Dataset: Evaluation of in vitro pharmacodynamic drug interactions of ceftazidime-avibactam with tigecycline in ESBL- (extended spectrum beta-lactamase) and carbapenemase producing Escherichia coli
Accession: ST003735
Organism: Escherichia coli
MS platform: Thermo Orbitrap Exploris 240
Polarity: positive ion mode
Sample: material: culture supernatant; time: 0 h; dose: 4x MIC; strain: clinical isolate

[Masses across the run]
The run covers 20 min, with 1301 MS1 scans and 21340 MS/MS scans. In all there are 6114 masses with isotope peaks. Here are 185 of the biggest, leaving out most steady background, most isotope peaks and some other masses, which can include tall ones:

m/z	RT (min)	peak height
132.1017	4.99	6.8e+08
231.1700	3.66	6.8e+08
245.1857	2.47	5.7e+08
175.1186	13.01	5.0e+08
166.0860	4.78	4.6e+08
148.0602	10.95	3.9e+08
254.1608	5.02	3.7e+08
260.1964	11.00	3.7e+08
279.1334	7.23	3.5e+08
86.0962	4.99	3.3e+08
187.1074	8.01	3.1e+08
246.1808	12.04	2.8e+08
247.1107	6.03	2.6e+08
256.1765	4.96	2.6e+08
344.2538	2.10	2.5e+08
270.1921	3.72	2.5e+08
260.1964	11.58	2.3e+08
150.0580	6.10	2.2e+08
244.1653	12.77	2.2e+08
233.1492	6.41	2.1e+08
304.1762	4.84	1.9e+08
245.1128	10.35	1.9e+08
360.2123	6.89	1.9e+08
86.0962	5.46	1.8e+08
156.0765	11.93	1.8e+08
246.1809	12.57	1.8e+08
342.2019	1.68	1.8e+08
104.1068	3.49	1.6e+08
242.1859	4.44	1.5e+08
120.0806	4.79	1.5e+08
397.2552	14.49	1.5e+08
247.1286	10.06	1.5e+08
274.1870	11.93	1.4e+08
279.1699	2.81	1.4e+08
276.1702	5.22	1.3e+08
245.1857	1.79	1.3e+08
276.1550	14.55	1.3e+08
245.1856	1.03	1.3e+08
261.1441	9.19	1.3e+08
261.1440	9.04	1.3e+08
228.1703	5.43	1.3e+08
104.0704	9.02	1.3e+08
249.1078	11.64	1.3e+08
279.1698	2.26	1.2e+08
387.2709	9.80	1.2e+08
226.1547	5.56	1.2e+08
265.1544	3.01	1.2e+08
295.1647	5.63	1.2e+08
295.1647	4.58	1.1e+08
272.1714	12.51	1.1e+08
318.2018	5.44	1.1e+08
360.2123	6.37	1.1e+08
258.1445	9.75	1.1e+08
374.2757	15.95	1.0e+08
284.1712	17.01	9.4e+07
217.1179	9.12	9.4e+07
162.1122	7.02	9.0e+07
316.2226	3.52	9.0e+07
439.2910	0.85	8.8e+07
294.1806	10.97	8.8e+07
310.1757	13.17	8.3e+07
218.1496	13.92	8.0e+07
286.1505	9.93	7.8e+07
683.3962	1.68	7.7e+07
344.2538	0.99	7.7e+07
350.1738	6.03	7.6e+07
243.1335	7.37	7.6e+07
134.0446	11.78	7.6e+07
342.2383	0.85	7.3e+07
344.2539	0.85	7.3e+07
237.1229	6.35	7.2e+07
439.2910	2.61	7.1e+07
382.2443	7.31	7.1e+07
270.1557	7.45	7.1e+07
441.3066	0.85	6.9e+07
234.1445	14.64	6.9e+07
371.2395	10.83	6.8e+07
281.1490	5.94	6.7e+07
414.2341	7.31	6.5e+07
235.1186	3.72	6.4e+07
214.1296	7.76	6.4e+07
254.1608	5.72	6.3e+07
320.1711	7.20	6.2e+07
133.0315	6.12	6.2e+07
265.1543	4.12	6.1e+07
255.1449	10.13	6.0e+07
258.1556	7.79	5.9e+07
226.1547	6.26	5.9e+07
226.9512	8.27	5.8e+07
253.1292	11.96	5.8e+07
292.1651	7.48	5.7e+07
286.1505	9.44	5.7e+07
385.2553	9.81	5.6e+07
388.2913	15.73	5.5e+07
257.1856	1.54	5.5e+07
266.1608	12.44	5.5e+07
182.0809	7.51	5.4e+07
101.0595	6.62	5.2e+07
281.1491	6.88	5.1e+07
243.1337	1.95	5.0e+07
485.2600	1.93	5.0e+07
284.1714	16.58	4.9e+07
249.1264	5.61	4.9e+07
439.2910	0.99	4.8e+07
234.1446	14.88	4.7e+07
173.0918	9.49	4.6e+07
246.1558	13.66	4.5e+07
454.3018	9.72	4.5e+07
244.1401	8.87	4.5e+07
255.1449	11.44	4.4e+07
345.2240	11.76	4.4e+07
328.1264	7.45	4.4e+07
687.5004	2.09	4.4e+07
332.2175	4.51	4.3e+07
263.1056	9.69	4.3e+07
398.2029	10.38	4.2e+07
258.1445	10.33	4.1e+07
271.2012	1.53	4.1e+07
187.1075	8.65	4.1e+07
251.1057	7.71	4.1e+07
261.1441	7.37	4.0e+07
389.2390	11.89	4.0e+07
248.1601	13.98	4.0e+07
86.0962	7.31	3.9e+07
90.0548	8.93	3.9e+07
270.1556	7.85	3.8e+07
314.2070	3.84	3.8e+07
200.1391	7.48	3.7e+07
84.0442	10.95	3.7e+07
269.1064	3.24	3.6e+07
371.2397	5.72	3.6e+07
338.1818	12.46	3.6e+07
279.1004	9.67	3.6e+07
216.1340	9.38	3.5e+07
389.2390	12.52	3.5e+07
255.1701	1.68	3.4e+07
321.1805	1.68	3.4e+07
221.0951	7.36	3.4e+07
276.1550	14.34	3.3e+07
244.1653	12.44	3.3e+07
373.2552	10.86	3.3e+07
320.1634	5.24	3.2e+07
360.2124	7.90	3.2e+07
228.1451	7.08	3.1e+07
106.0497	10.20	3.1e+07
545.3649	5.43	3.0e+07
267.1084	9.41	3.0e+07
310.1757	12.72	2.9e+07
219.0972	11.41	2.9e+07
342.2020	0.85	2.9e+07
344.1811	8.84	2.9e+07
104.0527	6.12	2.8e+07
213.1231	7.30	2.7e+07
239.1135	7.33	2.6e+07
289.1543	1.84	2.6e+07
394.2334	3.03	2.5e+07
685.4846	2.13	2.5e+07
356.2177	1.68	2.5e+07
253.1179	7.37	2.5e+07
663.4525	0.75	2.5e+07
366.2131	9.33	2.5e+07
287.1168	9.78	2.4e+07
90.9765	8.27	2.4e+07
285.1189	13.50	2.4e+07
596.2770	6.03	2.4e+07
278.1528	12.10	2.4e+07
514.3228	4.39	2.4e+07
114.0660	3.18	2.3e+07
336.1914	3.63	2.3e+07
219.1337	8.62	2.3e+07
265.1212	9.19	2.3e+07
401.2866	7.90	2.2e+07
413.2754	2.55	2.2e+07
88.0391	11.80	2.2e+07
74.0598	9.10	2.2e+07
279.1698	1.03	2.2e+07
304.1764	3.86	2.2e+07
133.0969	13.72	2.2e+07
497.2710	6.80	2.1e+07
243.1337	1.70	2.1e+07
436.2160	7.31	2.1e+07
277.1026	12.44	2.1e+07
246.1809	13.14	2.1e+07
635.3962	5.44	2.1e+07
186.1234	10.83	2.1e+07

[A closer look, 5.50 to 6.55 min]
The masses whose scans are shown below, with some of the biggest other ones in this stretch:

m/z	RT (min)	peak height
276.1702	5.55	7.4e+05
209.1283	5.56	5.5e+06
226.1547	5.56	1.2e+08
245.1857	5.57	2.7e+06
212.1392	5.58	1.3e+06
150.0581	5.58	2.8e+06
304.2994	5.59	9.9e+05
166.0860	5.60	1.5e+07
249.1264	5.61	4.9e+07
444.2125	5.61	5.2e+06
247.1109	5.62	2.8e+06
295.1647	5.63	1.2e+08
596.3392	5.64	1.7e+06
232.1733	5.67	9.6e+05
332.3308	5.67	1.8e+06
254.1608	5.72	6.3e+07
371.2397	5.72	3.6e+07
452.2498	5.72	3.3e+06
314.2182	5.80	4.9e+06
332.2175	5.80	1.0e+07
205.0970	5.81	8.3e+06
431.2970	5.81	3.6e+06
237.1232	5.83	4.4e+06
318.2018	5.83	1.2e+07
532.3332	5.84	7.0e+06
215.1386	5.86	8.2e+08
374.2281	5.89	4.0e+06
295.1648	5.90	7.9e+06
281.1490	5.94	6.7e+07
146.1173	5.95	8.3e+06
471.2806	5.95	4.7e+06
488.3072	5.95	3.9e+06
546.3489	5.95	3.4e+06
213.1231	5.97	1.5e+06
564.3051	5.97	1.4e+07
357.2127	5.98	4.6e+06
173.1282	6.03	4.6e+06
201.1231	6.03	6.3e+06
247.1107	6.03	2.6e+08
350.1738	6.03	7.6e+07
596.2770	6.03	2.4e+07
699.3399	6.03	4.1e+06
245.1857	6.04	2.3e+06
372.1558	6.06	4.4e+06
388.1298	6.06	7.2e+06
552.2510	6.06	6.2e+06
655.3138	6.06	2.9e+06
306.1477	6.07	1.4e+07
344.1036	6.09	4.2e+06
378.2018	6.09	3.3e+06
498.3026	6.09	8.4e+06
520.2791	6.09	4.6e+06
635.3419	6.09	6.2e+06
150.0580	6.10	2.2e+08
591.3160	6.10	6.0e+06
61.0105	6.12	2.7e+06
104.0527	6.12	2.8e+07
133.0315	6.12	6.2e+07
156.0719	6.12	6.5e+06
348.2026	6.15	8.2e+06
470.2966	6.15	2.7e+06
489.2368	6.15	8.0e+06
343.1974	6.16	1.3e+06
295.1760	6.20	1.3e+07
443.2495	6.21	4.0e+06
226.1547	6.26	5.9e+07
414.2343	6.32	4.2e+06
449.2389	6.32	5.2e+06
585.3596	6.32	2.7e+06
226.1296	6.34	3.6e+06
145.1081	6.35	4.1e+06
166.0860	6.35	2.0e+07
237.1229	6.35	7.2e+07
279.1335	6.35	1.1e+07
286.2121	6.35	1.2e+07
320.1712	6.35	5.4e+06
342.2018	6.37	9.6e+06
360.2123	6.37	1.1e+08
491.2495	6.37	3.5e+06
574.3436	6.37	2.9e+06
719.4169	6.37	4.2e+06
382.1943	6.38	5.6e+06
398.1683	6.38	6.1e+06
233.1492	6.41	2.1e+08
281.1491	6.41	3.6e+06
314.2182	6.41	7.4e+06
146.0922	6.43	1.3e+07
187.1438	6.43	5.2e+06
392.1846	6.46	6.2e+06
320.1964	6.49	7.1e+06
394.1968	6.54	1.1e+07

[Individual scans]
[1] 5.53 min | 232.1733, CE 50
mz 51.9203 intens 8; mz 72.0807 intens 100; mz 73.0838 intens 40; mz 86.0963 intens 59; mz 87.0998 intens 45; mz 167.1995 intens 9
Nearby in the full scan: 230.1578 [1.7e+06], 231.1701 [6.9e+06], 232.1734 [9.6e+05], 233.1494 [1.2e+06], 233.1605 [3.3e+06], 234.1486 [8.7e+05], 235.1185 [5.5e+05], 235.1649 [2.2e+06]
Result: [M+H]+ of C11H22N2O3; a weak lead is ValylIsoleucine, CCC(C)C(NC(=O)C(N)C(C)C)C(=O)O or something close to it. Likely class: Carboxylic acids and derivatives. The selected precursor is its M+1 isotope peak.

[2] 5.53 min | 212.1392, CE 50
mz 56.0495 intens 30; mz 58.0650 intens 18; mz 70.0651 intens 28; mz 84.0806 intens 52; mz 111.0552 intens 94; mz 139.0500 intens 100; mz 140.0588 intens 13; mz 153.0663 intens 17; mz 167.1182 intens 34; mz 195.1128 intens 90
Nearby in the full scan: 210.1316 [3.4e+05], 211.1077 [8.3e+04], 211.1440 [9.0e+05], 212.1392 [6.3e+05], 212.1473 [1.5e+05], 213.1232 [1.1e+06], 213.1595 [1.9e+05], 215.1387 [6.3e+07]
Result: Ion C10H18N3O2+, likely [M+H]+ of C10H17N3O2; structure open.
Assigned peaks: 56.0495 C3H6N+; 58.0650 C3H8N+; 70.0651 C4H8N+; 84.0806 C5H10N+; 111.0552 C5H7N2O+; 139.0500 C6H7N2O2+; 140.0588 C6H8N2O2+•; 153.0663 C7H9N2O2+; 167.1182 C9H15N2O+; 195.1128 C10H15N2O2+

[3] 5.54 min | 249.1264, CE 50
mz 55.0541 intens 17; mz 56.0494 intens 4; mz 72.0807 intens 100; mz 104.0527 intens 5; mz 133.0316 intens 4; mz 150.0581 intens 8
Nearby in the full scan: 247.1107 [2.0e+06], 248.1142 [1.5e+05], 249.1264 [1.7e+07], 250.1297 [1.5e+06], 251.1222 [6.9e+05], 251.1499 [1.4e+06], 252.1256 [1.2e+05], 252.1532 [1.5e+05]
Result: [M+H]+ of C10H20N2O3S; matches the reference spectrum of CSCCC(NC(=O)C(N)C(C)C)C(=O)O.
Assigned peaks: 55.0541 C4H7+; 56.0494 C3H6N+; 72.0807 C4H10N+ valine immonium; 104.0527 C4H10NS+; 133.0316 C5H9O2S+; 150.0581 C5H12NO2S+

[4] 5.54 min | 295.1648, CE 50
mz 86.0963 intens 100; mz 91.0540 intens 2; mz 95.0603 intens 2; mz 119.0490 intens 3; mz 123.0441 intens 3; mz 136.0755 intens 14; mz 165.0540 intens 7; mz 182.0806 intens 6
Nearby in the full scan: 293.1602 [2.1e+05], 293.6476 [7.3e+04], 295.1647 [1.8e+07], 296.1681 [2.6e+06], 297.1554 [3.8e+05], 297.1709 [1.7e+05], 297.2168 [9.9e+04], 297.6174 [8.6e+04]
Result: [M+H]+ of C15H22N2O4; a weak lead is H-Leu-Tyr-OH, CC(C)CC(N)C(=O)NC(Cc1ccc(O)cc1)C(=O)O or something close to it.
Assigned peaks: 86.0963 C5H12N+; 136.0755 C8H10NO+; 165.0540 C9H9O3+; 182.0806 C9H12NO3+

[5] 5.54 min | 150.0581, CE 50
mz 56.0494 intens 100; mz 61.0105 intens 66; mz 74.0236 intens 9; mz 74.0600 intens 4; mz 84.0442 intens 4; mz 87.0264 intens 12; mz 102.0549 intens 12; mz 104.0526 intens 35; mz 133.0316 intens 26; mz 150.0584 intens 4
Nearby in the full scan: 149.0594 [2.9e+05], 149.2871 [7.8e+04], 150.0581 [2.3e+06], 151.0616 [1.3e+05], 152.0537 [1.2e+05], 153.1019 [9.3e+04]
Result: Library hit: Methionine; C5H11NO2S; [M+H]+; NC(CCSC)C(=O)O.
Assigned peaks: 56.0494 C3H6N+; 61.0105 C2H5S+; 74.0236 C2H4NO2+; 74.0600 C3H8NO+; 84.0442 C4H6NO+; 87.0264 C4H7S+; 102.0549 C4H8NO2+; 104.0526 C4H10NS+; 133.0316 C5H9O2S+; 150.0584 C5H12NO2S+ precursor

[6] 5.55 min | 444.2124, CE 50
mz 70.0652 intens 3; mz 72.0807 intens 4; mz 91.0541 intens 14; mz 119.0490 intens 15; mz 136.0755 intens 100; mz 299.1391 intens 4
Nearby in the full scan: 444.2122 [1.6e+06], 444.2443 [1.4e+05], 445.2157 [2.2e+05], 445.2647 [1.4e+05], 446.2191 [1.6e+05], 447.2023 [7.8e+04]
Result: Likely Tyr-Tyr-Val, CC(C)C(NC(=O)C(Cc1ccc(O)cc1)NC(=O)C(N)Cc1ccc(O)cc1)C(=O)O or a close isomer (C23H29N3O6, [M+H]+).
Assigned peaks: 91.0541 C7H7+; 119.0490 C8H7O+; 136.0755 C8H10NO+; 299.1391 C17H19N2O3+

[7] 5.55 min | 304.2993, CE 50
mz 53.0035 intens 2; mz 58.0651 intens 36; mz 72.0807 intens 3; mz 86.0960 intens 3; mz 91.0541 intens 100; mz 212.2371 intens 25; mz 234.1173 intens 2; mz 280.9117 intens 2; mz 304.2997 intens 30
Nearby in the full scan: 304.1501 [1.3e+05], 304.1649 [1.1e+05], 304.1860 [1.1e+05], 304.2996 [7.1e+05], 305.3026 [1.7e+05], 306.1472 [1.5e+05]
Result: Benzododecinium, CCCCCCCCCCCC[N+](C)(C)Cc1ccccc1 or a close isomer (C21H38N, [M]+).
Assigned peaks: 58.0651 C3H8N+; 91.0541 C7H7+; 212.2371 C14H30N+; 304.2997 C21H38N+ precursor

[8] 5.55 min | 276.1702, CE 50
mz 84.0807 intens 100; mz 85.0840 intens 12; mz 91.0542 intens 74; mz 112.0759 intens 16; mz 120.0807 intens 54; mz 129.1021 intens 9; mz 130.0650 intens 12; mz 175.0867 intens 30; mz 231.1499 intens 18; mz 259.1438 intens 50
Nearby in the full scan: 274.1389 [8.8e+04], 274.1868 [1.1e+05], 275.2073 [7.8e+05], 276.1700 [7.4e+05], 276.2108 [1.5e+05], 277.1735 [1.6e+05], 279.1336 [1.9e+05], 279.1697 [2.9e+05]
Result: Ion C15H22N3O2+, likely [M+H]+ of C15H21N3O2; structure open.
Chance of each structure for C15H21N3O2 [M+H]+: 3-(4-aminobutyl)-6-benzylpiperazine-2,5-dione, NCCCCC1NC(=O)C(Cc2ccccc2)NC1=O: 17%; CC(C)(N)CC1NC(=O)C(Cc2ccccc2)NC1=O (in silico): 5%; none of these: 78%
Assigned peaks: 84.0807 C5H10N+; 91.0542 C7H7+; 112.0759 C6H10NO+; 120.0807 C8H10N+; 129.1021 C6H13N2O+; 130.0650 C9H8N+; 175.0867 C10H11N2O+; 231.1499 C14H19N2O+; 259.1438 C15H19N2O2+

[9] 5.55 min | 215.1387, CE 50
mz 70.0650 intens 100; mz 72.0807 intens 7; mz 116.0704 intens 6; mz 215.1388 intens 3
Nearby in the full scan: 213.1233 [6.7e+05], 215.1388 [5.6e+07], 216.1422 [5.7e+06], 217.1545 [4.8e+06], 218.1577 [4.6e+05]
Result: Ion formula C10H19N2O3+; adduct and structure open. May be an in-source fragment.
Assigned peaks: 70.0650 C4H8N+; 72.0807 C4H10N+; 116.0704 C5H10NO2+; 215.1388 C10H19N2O3+ precursor

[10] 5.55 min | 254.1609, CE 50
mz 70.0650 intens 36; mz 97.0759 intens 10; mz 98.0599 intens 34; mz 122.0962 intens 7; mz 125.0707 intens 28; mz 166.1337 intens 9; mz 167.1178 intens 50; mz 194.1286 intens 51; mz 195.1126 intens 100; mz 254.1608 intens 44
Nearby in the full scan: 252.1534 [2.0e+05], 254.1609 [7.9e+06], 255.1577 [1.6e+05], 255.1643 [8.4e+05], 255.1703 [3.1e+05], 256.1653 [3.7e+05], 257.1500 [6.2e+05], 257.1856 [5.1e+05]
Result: Ion formula C11H20N5O2+; adduct and structure open. Likely class: Carboxylic acids and derivatives.
Assigned peaks: 70.0650 C4H8N+; 97.0759 C5H9N2+; 98.0599 C5H8NO+; 122.0962 C8H12N+; 125.0707 C6H9N2O+; 166.1337 C9H16N3+; 167.1178 C9H15N2O+; 194.1286 C10H16N3O+; 195.1126 C10H15N2O2+; 254.1608 C11H20N5O2+ precursor

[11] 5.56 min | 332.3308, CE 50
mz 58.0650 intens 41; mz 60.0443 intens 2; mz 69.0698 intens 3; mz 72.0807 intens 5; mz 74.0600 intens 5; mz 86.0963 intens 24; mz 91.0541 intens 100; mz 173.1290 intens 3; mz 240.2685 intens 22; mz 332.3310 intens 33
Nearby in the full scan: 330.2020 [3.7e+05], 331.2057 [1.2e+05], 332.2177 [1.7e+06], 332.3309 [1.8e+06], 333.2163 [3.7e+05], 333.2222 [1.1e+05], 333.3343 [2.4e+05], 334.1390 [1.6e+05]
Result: Ion formula C23H42N+; adduct and structure open. Likely class: Benzene and substituted derivatives.
Assigned peaks: 58.0650 C3H8N+; 72.0807 C4H10N+; 86.0963 C5H12N+; 91.0541 C7H7+; 240.2685 C16H34N+; 332.3310 C23H42N+ precursor

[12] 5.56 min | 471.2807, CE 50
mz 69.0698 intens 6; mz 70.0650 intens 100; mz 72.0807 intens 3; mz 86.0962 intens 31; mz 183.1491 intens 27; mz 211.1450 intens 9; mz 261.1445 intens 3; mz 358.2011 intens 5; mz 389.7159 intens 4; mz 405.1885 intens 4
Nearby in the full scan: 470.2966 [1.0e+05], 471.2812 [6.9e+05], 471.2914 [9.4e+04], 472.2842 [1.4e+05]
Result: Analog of diprotin A (CCC(C)C(N)C(=O)N1CCCC1C(=O)NC(C(=O)O)C(C)CC); mass difference +129.0426, +C5H7NO3. Likely C22H38N4O7, observed as [M+H]+. The link is tentative.
Assigned peaks: 69.0698 C5H9+; 70.0650 C4H8N+; 86.0962 C5H12N+; 183.1491 C10H19N2O+; 261.1445 C11H21N2O5+; 358.2011 C21H28NO4+

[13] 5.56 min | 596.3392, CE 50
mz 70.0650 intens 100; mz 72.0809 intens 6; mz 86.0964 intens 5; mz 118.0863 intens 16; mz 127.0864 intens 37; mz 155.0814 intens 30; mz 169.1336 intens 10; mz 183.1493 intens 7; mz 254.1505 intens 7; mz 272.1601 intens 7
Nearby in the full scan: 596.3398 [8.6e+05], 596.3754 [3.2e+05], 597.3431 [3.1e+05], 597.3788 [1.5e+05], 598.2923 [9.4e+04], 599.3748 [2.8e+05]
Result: Ion C27H46N7O8+, likely [M+H]+ of C27H45N7O8; structure open.
Chance of each structure for C27H45N7O8 [M+H]+: CC(C)CC(NC(=O)C1CCCN1C(=O)CN)C(=O)NCC(=O)N1CCCC1C(=O)NC(C(=O)NCC(=O)O)C(C)C (in silico): 10%; none of these: 90%
Assigned peaks: 70.0650 C4H8N+; 72.0809 C4H10N+; 86.0964 C5H12N+; 118.0863 C5H12NO2+; 127.0864 C6H11N2O+; 155.0814 C7H11N2O2+; 169.1336 C9H17N2O+; 183.1493 C10H19N2O+; 254.1505 C12H20N3O3+; 272.1601 C12H22N3O4+

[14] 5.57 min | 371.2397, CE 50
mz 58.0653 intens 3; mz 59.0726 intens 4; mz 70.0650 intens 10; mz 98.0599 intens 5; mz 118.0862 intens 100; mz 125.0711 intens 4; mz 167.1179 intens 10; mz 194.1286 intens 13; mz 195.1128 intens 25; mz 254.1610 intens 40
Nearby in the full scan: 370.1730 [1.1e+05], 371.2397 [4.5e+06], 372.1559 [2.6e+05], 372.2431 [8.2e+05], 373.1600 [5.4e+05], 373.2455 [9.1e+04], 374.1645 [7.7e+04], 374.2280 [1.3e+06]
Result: Candidate ion formulas, none certain: C16H31N6O4+, score 0.57. If right, neutral C16H30N6O4, [M+H]+. Under C16H31N6O4+: fragments: 254.1610 C11H20N5O2+, 195.1128 C10H15N2O2+, 194.1286 C10H16N3O+, 167.1179 C9H15N2O+, 125.0711 C6H9N2O+, 118.0862 C5H12NO2+, 98.0599 C5H8NO+, 70.0650 C4H8N+.

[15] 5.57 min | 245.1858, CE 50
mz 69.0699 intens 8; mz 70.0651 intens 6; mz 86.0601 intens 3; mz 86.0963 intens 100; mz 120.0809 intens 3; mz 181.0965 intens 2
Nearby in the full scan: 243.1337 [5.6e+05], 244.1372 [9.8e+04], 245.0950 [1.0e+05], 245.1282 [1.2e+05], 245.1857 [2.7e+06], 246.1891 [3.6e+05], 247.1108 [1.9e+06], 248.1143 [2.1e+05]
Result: [M+H]+ of C12H24N2O3; a weak lead is H-Leu-Ile-OH, CCC(C)C(NC(=O)C(N)CC(C)C)C(=O)O or something close to it.
Assigned peaks: 69.0699 C5H9+; 70.0651 C4H8N+; 86.0963 C5H12N+

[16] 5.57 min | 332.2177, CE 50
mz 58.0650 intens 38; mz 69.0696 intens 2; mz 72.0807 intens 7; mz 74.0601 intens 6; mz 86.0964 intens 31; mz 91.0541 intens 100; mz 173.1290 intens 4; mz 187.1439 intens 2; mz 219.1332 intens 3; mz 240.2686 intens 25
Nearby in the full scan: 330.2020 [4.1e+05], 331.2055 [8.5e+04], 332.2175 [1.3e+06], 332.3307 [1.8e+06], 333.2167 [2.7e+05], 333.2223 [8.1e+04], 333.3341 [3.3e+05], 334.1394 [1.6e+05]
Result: Ion C15H30N3O5+, likely [M+H]+ of C15H29N3O5; structure open. A better scan would help confirm this. The spectrum may be mixed.
Chance of each structure for C15H29N3O5 [M+H]+: Ile-Thr-Val, CCC(C)C(N)C(=O)NC(C(=O)NC(C(=O)O)C(C)C)C(C)O: 45%; Leu-Thr-Val, CC(C)CC(N)C(=O)NC(C(=O)NC(C(=O)O)C(C)C)C(C)O: 7%; none of these: 48%
Assigned peaks: 58.0650 C3H8N+; 72.0807 C4H10N+; 74.0601 C3H8NO+; 86.0964 C5H12N+; 91.0541 C7H7+

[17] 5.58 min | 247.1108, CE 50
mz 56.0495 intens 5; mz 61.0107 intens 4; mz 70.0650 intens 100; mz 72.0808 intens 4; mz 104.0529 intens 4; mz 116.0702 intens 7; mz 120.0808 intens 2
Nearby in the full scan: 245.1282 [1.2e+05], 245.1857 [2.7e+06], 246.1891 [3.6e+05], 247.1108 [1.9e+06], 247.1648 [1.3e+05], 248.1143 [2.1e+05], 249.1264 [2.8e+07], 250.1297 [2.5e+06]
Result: Likely Methionylproline, CSCCC(N)C(=O)N1CCCC1C(=O)O or a close isomer (C10H18N2O3S, [M+H]+).
Assigned peaks: 56.0495 C3H6N+; 61.0107 C2H5S+; 70.0650 C4H8N+; 72.0808 C4H10N+; 116.0702 C5H10NO2+

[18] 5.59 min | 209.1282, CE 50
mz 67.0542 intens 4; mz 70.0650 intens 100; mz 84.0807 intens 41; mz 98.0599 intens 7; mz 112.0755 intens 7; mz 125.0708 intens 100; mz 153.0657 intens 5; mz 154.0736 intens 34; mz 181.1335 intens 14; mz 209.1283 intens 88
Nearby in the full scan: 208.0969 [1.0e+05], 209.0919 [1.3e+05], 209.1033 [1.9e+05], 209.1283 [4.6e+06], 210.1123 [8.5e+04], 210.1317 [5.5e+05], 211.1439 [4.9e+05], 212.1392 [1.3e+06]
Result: Ion formula C11H17N2O2+; adduct and structure open.
Assigned peaks: 70.0650 C4H8N+; 84.0807 C5H10N+; 98.0599 C5H8NO+; 112.0755 C6H10NO+; 125.0708 C6H9N2O+; 153.0657 C7H9N2O2+; 154.0736 C7H10N2O2+•; 181.1335 C10H17N2O+; 209.1283 C11H17N2O2+ precursor

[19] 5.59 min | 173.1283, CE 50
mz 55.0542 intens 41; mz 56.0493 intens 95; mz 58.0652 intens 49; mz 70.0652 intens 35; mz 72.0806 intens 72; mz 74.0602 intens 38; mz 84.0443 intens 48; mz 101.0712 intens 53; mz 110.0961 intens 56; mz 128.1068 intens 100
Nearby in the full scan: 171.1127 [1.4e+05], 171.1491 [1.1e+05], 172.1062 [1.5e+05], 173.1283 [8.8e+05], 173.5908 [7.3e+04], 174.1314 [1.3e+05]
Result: Ion formula C8H17N2O2+; adduct and structure open.
Assigned peaks: 55.0542 C4H7+; 56.0493 C3H6N+; 58.0652 C3H8N+; 70.0652 C4H8N+; 72.0806 C4H10N+; 74.0602 C3H8NO+; 84.0443 C4H6NO+; 101.0712 C4H9N2O+; 110.0961 C7H12N+; 128.1068 C7H14NO+

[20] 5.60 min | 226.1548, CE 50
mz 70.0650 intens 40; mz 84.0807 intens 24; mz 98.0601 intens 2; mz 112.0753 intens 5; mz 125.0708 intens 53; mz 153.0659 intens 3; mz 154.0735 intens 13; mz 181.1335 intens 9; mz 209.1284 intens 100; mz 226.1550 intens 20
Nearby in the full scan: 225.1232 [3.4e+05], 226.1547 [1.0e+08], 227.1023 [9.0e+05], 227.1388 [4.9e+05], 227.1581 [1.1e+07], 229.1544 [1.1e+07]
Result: Ion formula C11H20N3O2+; adduct and structure open.
Assigned peaks: 70.0650 C4H8N+; 84.0807 C5H10N+; 112.0753 C6H10NO+; 125.0708 C6H9N2O+; 154.0735 C7H10N2O2+•; 181.1335 C10H17N2O+; 209.1284 C11H17N2O2+; 226.1550 C11H20N3O2+ precursor

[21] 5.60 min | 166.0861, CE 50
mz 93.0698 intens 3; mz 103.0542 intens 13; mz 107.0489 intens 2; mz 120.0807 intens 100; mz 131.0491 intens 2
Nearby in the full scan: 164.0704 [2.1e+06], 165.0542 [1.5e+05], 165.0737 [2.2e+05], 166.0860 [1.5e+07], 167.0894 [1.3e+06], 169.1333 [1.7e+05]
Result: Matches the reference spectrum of Phenylalanine. Formula C9H11NO2, ion [M+H]+, structure NC(Cc1ccccc1)C(=O)O.
Assigned peaks: 93.0698 C7H9+; 103.0542 C8H7+; 107.0489 C7H7O+; 120.0807 C8H10N+; 131.0491 C9H7O+

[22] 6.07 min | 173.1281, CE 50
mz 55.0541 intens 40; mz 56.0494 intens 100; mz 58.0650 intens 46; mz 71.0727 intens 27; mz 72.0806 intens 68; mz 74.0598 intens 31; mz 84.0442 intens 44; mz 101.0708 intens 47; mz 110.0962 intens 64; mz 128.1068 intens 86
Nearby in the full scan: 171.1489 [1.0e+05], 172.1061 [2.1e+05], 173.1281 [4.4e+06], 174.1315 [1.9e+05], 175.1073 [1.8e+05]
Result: Ion formula C8H17N2O2+; adduct and structure open.
Assigned peaks: 55.0541 C4H7+; 56.0494 C3H6N+; 58.0650 C3H8N+; 72.0806 C4H10N+; 74.0598 C3H8NO+; 84.0442 C4H6NO+; 101.0708 C4H9N2O+; 110.0962 C7H12N+; 128.1068 C7H14NO+

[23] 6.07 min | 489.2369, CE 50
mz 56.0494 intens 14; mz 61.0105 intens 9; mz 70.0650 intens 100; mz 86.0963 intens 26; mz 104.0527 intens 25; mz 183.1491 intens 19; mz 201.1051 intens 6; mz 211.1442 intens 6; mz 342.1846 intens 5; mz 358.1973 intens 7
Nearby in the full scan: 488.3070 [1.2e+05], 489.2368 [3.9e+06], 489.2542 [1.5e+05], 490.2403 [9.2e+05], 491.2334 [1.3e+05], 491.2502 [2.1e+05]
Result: Ion C21H37N4O7S+, likely [M+H]+ of C21H36N4O7S; structure open.
Chance of each structure for C21H36N4O7S [M+H]+: CCC(C)C(NC(=O)C1CCCN1C(=O)C(N)CCSC)C(=O)NC(CCC(=O)O)C(=O)O (in silico): 15%; none of these: 85%
Assigned peaks: 56.0494 C3H6N+; 61.0105 C2H5S+; 70.0650 C4H8N+; 86.0963 C5H12N+; 104.0527 C4H10NS+; 183.1491 C10H19N2O+; 201.1051 C9H17N2OS+; 211.1442 C11H19N2O2+; 342.1846 C16H28N3O3S+; 358.1973 C16H28N3O6+

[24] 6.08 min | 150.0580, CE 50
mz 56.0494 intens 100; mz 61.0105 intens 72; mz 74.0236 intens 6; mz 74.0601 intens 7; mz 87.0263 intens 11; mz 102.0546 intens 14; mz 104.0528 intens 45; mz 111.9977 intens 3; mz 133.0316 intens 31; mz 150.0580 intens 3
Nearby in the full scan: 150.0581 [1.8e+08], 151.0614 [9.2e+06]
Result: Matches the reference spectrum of Methionine. Formula C5H11NO2S, ion [M+H]+, structure CSCCC(N)C(=O)O.
Assigned peaks: 56.0494 C3H6N+; 61.0105 C2H5S+; 74.0236 C2H4NO2+; 74.0601 C3H8NO+; 87.0263 C4H7S+; 102.0546 C4H8NO2+; 104.0528 C4H10NS+; 133.0316 C5H9O2S+; 150.0580 C5H12NO2S+ precursor

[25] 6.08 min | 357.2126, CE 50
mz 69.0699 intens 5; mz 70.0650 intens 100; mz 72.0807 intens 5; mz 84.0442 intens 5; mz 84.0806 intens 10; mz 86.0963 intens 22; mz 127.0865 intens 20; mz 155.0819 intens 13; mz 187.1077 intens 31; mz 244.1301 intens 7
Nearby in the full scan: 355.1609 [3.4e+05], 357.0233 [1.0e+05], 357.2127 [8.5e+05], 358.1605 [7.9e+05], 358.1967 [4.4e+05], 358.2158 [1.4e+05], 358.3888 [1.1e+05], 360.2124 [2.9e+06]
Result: Ion C16H29N4O5+, likely [M+H]+ of C16H28N4O5; structure open.
Chance of each structure for C16H28N4O5 [M+H]+: CCC(C)C(N)C(=O)NCC(=O)N1CCCC1C(=O)NC(C)C(=O)O (in silico): 20%; none of these: 80%
Assigned peaks: 69.0699 C5H9+; 70.0650 C4H8N+; 72.0807 C4H10N+; 84.0442 C4H6NO+; 84.0806 C5H10N+; 86.0963 C5H12N+; 127.0865 C6H11N2O+; 155.0819 C7H11N2O2+; 187.1077 C8H15N2O3+

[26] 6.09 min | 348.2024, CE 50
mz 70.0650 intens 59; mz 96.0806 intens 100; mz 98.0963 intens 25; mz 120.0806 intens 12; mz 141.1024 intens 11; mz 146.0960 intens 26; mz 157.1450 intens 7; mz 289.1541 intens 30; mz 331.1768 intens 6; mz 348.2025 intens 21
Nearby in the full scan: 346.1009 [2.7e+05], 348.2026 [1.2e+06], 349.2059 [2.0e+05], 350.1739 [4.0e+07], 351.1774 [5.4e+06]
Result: Ion formula C17H26N5O3+; adduct and structure open.
Assigned peaks: 70.0650 C4H8N+; 96.0806 C6H10N+; 98.0963 C6H12N+; 120.0806 C8H10N+; 141.1024 C7H13N2O+; 146.0960 C10H12N+; 157.1450 C7H17N4+; 289.1541 C16H21N2O3+; 331.1768 C17H23N4O3+; 348.2025 C17H26N5O3+ precursor

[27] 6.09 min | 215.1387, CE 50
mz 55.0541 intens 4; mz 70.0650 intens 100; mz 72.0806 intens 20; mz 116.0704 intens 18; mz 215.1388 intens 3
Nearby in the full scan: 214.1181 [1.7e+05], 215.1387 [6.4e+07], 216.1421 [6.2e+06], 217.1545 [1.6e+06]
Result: Ion C10H19N2O3+, likely [M+H]+ of C10H18N2O3; structure open.
Assigned peaks: 70.0650 C4H8N+; 72.0806 C4H10N+; 116.0704 C5H10NO2+; 215.1388 C10H19N2O3+ precursor

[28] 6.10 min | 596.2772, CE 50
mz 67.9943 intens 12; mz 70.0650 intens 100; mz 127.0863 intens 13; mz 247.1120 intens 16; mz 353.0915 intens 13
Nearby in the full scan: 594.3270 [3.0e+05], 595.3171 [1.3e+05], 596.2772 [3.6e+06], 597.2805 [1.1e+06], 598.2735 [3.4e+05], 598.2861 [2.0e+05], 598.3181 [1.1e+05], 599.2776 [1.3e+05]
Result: Level 4: C30H35F2N7O4 | [M+H]+.
Assigned peaks: 70.0650 C4H8N+; 127.0863 C6H11N2O+; 353.0915 C17H12FN5O3+•

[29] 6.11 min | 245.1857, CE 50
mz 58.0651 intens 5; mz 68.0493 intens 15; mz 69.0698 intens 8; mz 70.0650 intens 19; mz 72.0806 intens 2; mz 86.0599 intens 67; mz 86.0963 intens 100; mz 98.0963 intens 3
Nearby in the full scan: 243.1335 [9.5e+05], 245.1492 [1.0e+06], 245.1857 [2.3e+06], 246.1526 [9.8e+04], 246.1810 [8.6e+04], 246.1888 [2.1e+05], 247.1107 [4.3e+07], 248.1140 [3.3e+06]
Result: Ion C12H25N2O3+, likely [M+H]+ of C12H24N2O3; structure open.
Assigned peaks: 58.0651 C3H8N+; 68.0493 C4H6N+; 69.0698 C5H9+; 70.0650 C4H8N+; 86.0599 C4H8NO+; 86.0963 C5H12N+

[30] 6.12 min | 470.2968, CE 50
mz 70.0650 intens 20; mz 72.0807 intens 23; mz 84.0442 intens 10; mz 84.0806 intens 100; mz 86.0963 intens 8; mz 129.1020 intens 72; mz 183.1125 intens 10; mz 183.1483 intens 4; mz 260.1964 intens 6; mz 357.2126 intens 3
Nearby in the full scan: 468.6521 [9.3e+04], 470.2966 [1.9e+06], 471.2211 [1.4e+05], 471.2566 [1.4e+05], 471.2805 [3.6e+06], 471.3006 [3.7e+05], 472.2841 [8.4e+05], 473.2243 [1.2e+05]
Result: Ion C22H40N5O6+, likely [M+H]+ of C22H39N5O6; structure open.
Assigned peaks: 70.0650 C4H8N+; 72.0807 C4H10N+; 84.0442 C4H6NO+; 84.0806 C5H10N+; 86.0963 C5H12N+; 129.1020 C6H13N2O+; 183.1125 C9H15N2O2+; 260.1964 C12H26N3O3+

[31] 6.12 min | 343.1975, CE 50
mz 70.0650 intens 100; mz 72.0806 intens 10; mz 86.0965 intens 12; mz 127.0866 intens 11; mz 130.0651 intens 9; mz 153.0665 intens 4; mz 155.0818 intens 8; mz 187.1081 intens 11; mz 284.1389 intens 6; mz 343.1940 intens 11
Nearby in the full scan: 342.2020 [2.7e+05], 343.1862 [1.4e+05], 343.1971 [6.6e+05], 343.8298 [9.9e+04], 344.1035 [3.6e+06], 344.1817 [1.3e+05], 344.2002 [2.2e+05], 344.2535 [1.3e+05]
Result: Ion C15H27N4O5+, likely [M+H]+ of C15H26N4O5; structure open.
Chance of each structure for C15H26N4O5 [M+H]+: CC(NC(=O)C1CCCN1C(=O)CNC(=O)C(N)C(C)C)C(=O)O (in silico): 23%; none of these: 77%
Assigned peaks: 70.0650 C4H8N+; 72.0806 C4H10N+; 86.0965 C5H12N+; 127.0866 C6H11N2O+; 130.0651 C9H8N+; 153.0665 C7H9N2O2+; 155.0818 C7H11N2O2+; 187.1081 C8H15N2O3+; 343.1940 C15H27N4O5+ precursor

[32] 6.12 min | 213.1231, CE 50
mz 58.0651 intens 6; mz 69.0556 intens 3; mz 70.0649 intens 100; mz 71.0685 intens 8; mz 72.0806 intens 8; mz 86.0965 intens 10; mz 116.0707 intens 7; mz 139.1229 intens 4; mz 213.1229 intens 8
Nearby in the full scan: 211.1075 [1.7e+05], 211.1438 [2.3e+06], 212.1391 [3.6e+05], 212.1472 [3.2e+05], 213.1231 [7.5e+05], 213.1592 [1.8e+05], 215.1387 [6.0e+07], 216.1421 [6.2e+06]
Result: Ion C10H17N2O3+, likely [M+H]+ of C10H16N2O3; structure open.
Chance of each structure for C10H16N2O3 [M+H]+: Pro-Pro, O=C(O)C1CCCN1C(=O)C1CCCN1: 55%; none of these: 45%
Assigned peaks: 58.0651 C3H8N+; 70.0649 C4H8N+; 72.0806 C4H10N+; 86.0965 C5H12N+; 116.0707 C5H10NO2+; 139.1229 C8H15N2+; 213.1229 C10H17N2O3+ precursor

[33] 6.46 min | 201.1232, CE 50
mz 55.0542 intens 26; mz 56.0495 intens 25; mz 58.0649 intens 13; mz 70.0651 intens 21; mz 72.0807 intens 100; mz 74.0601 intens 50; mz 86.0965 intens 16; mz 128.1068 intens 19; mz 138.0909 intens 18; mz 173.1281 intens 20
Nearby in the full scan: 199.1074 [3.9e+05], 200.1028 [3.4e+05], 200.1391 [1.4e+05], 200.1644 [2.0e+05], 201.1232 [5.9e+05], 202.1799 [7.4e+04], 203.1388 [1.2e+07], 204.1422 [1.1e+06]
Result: Ion formula C9H17N2O3+; adduct and structure open.
Assigned peaks: 55.0542 C4H7+; 56.0495 C3H6N+; 58.0649 C3H8N+; 70.0651 C4H8N+; 72.0807 C4H10N+; 74.0601 C3H8NO+; 86.0965 C5H12N+; 128.1068 C7H14NO+; 138.0909 C8H12NO+; 173.1281 C8H17N2O2+

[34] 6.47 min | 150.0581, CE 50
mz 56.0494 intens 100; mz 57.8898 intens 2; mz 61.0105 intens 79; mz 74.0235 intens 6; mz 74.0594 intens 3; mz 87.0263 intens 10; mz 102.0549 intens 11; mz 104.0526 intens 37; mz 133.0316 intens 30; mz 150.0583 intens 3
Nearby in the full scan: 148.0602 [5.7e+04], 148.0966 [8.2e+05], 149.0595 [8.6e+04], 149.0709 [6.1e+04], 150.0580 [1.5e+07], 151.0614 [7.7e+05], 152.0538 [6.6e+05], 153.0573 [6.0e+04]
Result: Methionine, C5H11NO2S, [M+H]+, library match (level 2). SMILES OC(=O)C(N)CCSC.
Assigned peaks: 56.0494 C3H6N+; 61.0105 C2H5S+; 74.0235 C2H4NO2+; 74.0594 C3H8NO+; 87.0263 C4H7S+; 102.0549 C4H8NO2+; 104.0526 C4H10NS+; 133.0316 C5H9O2S+; 150.0583 C5H12NO2S+ precursor

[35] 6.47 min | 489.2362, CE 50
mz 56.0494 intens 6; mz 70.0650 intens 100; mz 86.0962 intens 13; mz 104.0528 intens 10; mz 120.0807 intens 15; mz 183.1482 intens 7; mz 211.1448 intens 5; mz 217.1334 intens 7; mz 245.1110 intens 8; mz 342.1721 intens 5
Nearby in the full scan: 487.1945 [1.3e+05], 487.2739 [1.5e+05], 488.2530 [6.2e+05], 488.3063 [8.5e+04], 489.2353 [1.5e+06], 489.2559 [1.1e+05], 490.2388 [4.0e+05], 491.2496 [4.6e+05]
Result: Ion C21H37N4O7S+, likely [M+H]+ of C21H36N4O7S; structure open.
Chance of each structure for C21H36N4O7S [M+H]+: CCC(C)C(NC(=O)C1CCCN1C(=O)C(N)CCSC)C(=O)NC(CCC(=O)O)C(=O)O (in silico): 15%; none of these: 85%
Assigned peaks: 56.0494 C3H6N+; 70.0650 C4H8N+; 86.0962 C5H12N+; 104.0528 C4H10NS+; 120.0807 C8H10N+; 183.1482 C10H19N2O+; 211.1448 C11H19N2O2+; 217.1334 C13H17N2O+; 245.1110 C14H17N2S+; 342.1721 C17H28NO4S+

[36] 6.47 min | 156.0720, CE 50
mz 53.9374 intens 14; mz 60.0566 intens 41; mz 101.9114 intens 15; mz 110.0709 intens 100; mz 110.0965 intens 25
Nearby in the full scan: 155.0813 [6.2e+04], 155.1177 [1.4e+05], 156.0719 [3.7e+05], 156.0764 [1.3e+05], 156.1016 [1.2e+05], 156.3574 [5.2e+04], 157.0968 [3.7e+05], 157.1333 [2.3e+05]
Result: Fragments with one fitting formula: 110.0965 C7H12N+.

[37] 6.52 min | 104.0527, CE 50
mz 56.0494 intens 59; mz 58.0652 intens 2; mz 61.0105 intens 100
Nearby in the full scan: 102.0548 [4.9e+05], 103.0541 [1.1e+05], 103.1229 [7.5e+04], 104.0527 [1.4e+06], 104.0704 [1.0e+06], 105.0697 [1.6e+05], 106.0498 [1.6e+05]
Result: This mass peaks at the same time as that of scan 24, which has this ion among its fragments, so it may be a piece formed before the scan. Without that clue: Ion formula C4H10NS+; adduct and structure open. May be an in-source fragment.
Assigned peaks: 56.0494 C3H6N+; 61.0105 C2H5S+

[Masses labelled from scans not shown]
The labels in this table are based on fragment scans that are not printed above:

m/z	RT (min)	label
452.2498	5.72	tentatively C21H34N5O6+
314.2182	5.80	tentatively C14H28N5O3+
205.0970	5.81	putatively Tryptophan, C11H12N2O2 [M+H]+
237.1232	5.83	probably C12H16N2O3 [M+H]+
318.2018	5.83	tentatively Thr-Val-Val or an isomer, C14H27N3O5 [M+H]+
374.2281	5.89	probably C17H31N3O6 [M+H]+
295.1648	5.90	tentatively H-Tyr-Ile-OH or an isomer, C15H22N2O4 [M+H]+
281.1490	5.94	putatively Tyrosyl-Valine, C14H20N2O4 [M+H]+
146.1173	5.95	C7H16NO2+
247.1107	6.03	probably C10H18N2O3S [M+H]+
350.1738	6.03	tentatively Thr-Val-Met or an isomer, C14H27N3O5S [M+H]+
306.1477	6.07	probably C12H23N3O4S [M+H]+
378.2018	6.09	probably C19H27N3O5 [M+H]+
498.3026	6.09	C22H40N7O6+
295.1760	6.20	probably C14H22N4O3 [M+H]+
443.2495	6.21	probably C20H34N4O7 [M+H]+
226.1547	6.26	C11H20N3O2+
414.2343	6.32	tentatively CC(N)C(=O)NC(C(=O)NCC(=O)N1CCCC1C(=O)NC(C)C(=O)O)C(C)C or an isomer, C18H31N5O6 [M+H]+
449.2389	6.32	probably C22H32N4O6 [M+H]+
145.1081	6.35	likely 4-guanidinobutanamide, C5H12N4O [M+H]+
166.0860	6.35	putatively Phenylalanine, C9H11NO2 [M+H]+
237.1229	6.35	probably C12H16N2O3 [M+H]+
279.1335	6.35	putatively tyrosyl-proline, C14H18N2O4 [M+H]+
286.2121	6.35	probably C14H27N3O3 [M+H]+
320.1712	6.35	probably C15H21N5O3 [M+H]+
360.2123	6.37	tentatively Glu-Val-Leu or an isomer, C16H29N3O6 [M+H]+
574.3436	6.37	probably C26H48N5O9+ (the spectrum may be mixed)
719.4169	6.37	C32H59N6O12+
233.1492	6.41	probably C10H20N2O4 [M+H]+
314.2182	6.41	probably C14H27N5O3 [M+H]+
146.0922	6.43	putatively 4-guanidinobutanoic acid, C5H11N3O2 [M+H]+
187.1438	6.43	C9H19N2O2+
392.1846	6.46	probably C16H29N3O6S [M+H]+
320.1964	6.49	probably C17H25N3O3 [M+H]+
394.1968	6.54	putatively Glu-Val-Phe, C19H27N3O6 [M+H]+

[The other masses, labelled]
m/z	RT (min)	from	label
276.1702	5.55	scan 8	probably C15H21N3O2 [M+H]+
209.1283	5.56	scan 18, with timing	C11H17N2O2+, probably an in-source fragment of the molecule that gives 226.1547 (C11H20N3O2+)
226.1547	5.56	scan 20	C11H20N3O2+
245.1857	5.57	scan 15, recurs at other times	tentatively H-Leu-Ile-OH or an isomer, C12H24N2O3 [M+H]+ (perhaps background, or a peak's tail)
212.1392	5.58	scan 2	probably C10H17N3O2 [M+H]+
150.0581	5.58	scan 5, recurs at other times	putatively Methionine, C5H11NO2S [M+H]+ (perhaps background, or a peak's tail)
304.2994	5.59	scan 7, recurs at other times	Benzododecinium or an isomer, C21H38N [M]+, usually a lab contaminant (perhaps background, or a peak's tail)
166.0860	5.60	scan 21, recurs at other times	putatively Phenylalanine, C9H11NO2 [M+H]+ (perhaps background, or a peak's tail)
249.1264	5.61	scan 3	putatively CSCCC(NC(=O)C(N)C(C)C)C(=O)O, C10H20N2O3S [M+H]+
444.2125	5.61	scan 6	likely Tyr-Tyr-Val or an isomer, C23H29N3O6 [M+H]+
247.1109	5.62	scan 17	likely Methionylproline or an isomer, C10H18N2O3S [M+H]+
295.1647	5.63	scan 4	tentatively H-Leu-Tyr-OH or an isomer, C15H22N2O4 [M+H]+
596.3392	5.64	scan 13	probably C27H45N7O8 [M+H]+
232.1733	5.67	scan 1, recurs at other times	perhaps an isotope peak of C11H23N2O3+ (perhaps background, or a peak's tail)
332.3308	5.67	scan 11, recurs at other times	C23H42N+ (perhaps background, or a peak's tail)
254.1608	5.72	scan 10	C11H20N5O2+
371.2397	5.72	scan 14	unknown
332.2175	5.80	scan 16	probably C15H29N3O5 [M+H]+ (the spectrum may be mixed)
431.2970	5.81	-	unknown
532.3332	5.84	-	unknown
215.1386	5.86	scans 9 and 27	probably C10H18N2O3 [M+H]+
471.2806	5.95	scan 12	probably C22H38N4O7 [M+H]+
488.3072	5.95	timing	probably [M+NH4]+ of the molecule that gives 471.2806 (C22H38N4O7)
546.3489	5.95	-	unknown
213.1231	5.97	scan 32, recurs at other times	probably C10H16N2O3 [M+H]+ (perhaps background, or a peak's tail)
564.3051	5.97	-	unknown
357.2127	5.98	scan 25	probably C16H28N4O5 [M+H]+
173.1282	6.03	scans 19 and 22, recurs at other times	C8H17N2O2+ (perhaps background, or a peak's tail)
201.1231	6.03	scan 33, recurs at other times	C9H17N2O3+ (perhaps background, or a peak's tail)
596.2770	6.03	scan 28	probably C30H35F2N7O4 [M+H]+
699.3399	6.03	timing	probably [2M+H]+ of the molecule that gives 350.1738 (tentatively Thr-Val-Met or an isomer)
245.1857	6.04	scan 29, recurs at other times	probably C12H24N2O3 [M+H]+ (perhaps background, or a peak's tail)
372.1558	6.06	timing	probably [M+Na]+ of the molecule that gives 350.1738 (tentatively Thr-Val-Met or an isomer)
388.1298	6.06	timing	probably [M+K]+ of the molecule that gives 350.1738 (tentatively Thr-Val-Met or an isomer)
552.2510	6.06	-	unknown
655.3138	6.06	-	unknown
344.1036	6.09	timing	probably [M+K]+ of the molecule that gives 306.1477 (C12H23N3O4S)
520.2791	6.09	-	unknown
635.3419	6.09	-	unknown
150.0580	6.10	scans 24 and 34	putatively Methionine, C5H11NO2S [M+H]+
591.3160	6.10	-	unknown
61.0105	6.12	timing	probably an in-source fragment of the molecule that gives 150.0580 (putatively Methionine)
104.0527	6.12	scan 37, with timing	C4H10NS+, probably an in-source fragment of the molecule that gives 150.0580 (putatively Methionine)
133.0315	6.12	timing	probably [M+H-NH3]+ of the molecule that gives 150.0580 (putatively Methionine)
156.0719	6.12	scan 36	unknown
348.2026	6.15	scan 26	C17H26N5O3+
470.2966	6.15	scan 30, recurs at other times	probably C22H39N5O6 [M+H]+ (perhaps background, or a peak's tail)
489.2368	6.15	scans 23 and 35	probably C21H36N4O7S [M+H]+
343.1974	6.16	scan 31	probably C15H26N4O5 [M+H]+
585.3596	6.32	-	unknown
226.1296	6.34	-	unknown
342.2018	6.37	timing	probably [M+H-H2O]+ of the molecule that gives 360.2123 (tentatively Glu-Val-Leu or an isomer)
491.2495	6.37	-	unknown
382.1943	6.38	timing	probably [M+Na]+ of the molecule that gives 360.2123 (tentatively Glu-Val-Leu or an isomer)
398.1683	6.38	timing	probably [M+K]+ of the molecule that gives 360.2123 (tentatively Glu-Val-Leu or an isomer)
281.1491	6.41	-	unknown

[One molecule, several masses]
- At 5.95 min, 2 masses probably come from one molecule, C22H38N4O7: 471.2806 [M+H]+ and 488.3072 [M+NH4]+.
- At 6.03 min, 4 masses probably come from one molecule, tentatively Thr-Val-Met or an isomer (C14H27N3O5S): 350.1738 [M+H]+, 372.1558 [M+Na]+, 388.1298 [M+K]+ and 699.3399 [2M+H]+.
- At 6.07 min, 2 masses probably come from one molecule, C12H23N3O4S: 306.1477 [M+H]+ and 344.1036 [M+K]+.
- At 6.10 min, 4 masses probably come from one molecule, putatively Methionine (C5H11NO2S): 150.0580 [M+H]+, 133.0315 [M+H-NH3]+, 61.0105 fragment and 104.0527 fragment.
- At 6.37 min, 4 masses probably come from one molecule, tentatively Glu-Val-Leu or an isomer (C16H29N3O6): 360.2123 [M+H]+, 382.1943 [M+Na]+, 398.1683 [M+K]+ and 342.2018 [M+H-H2O]+.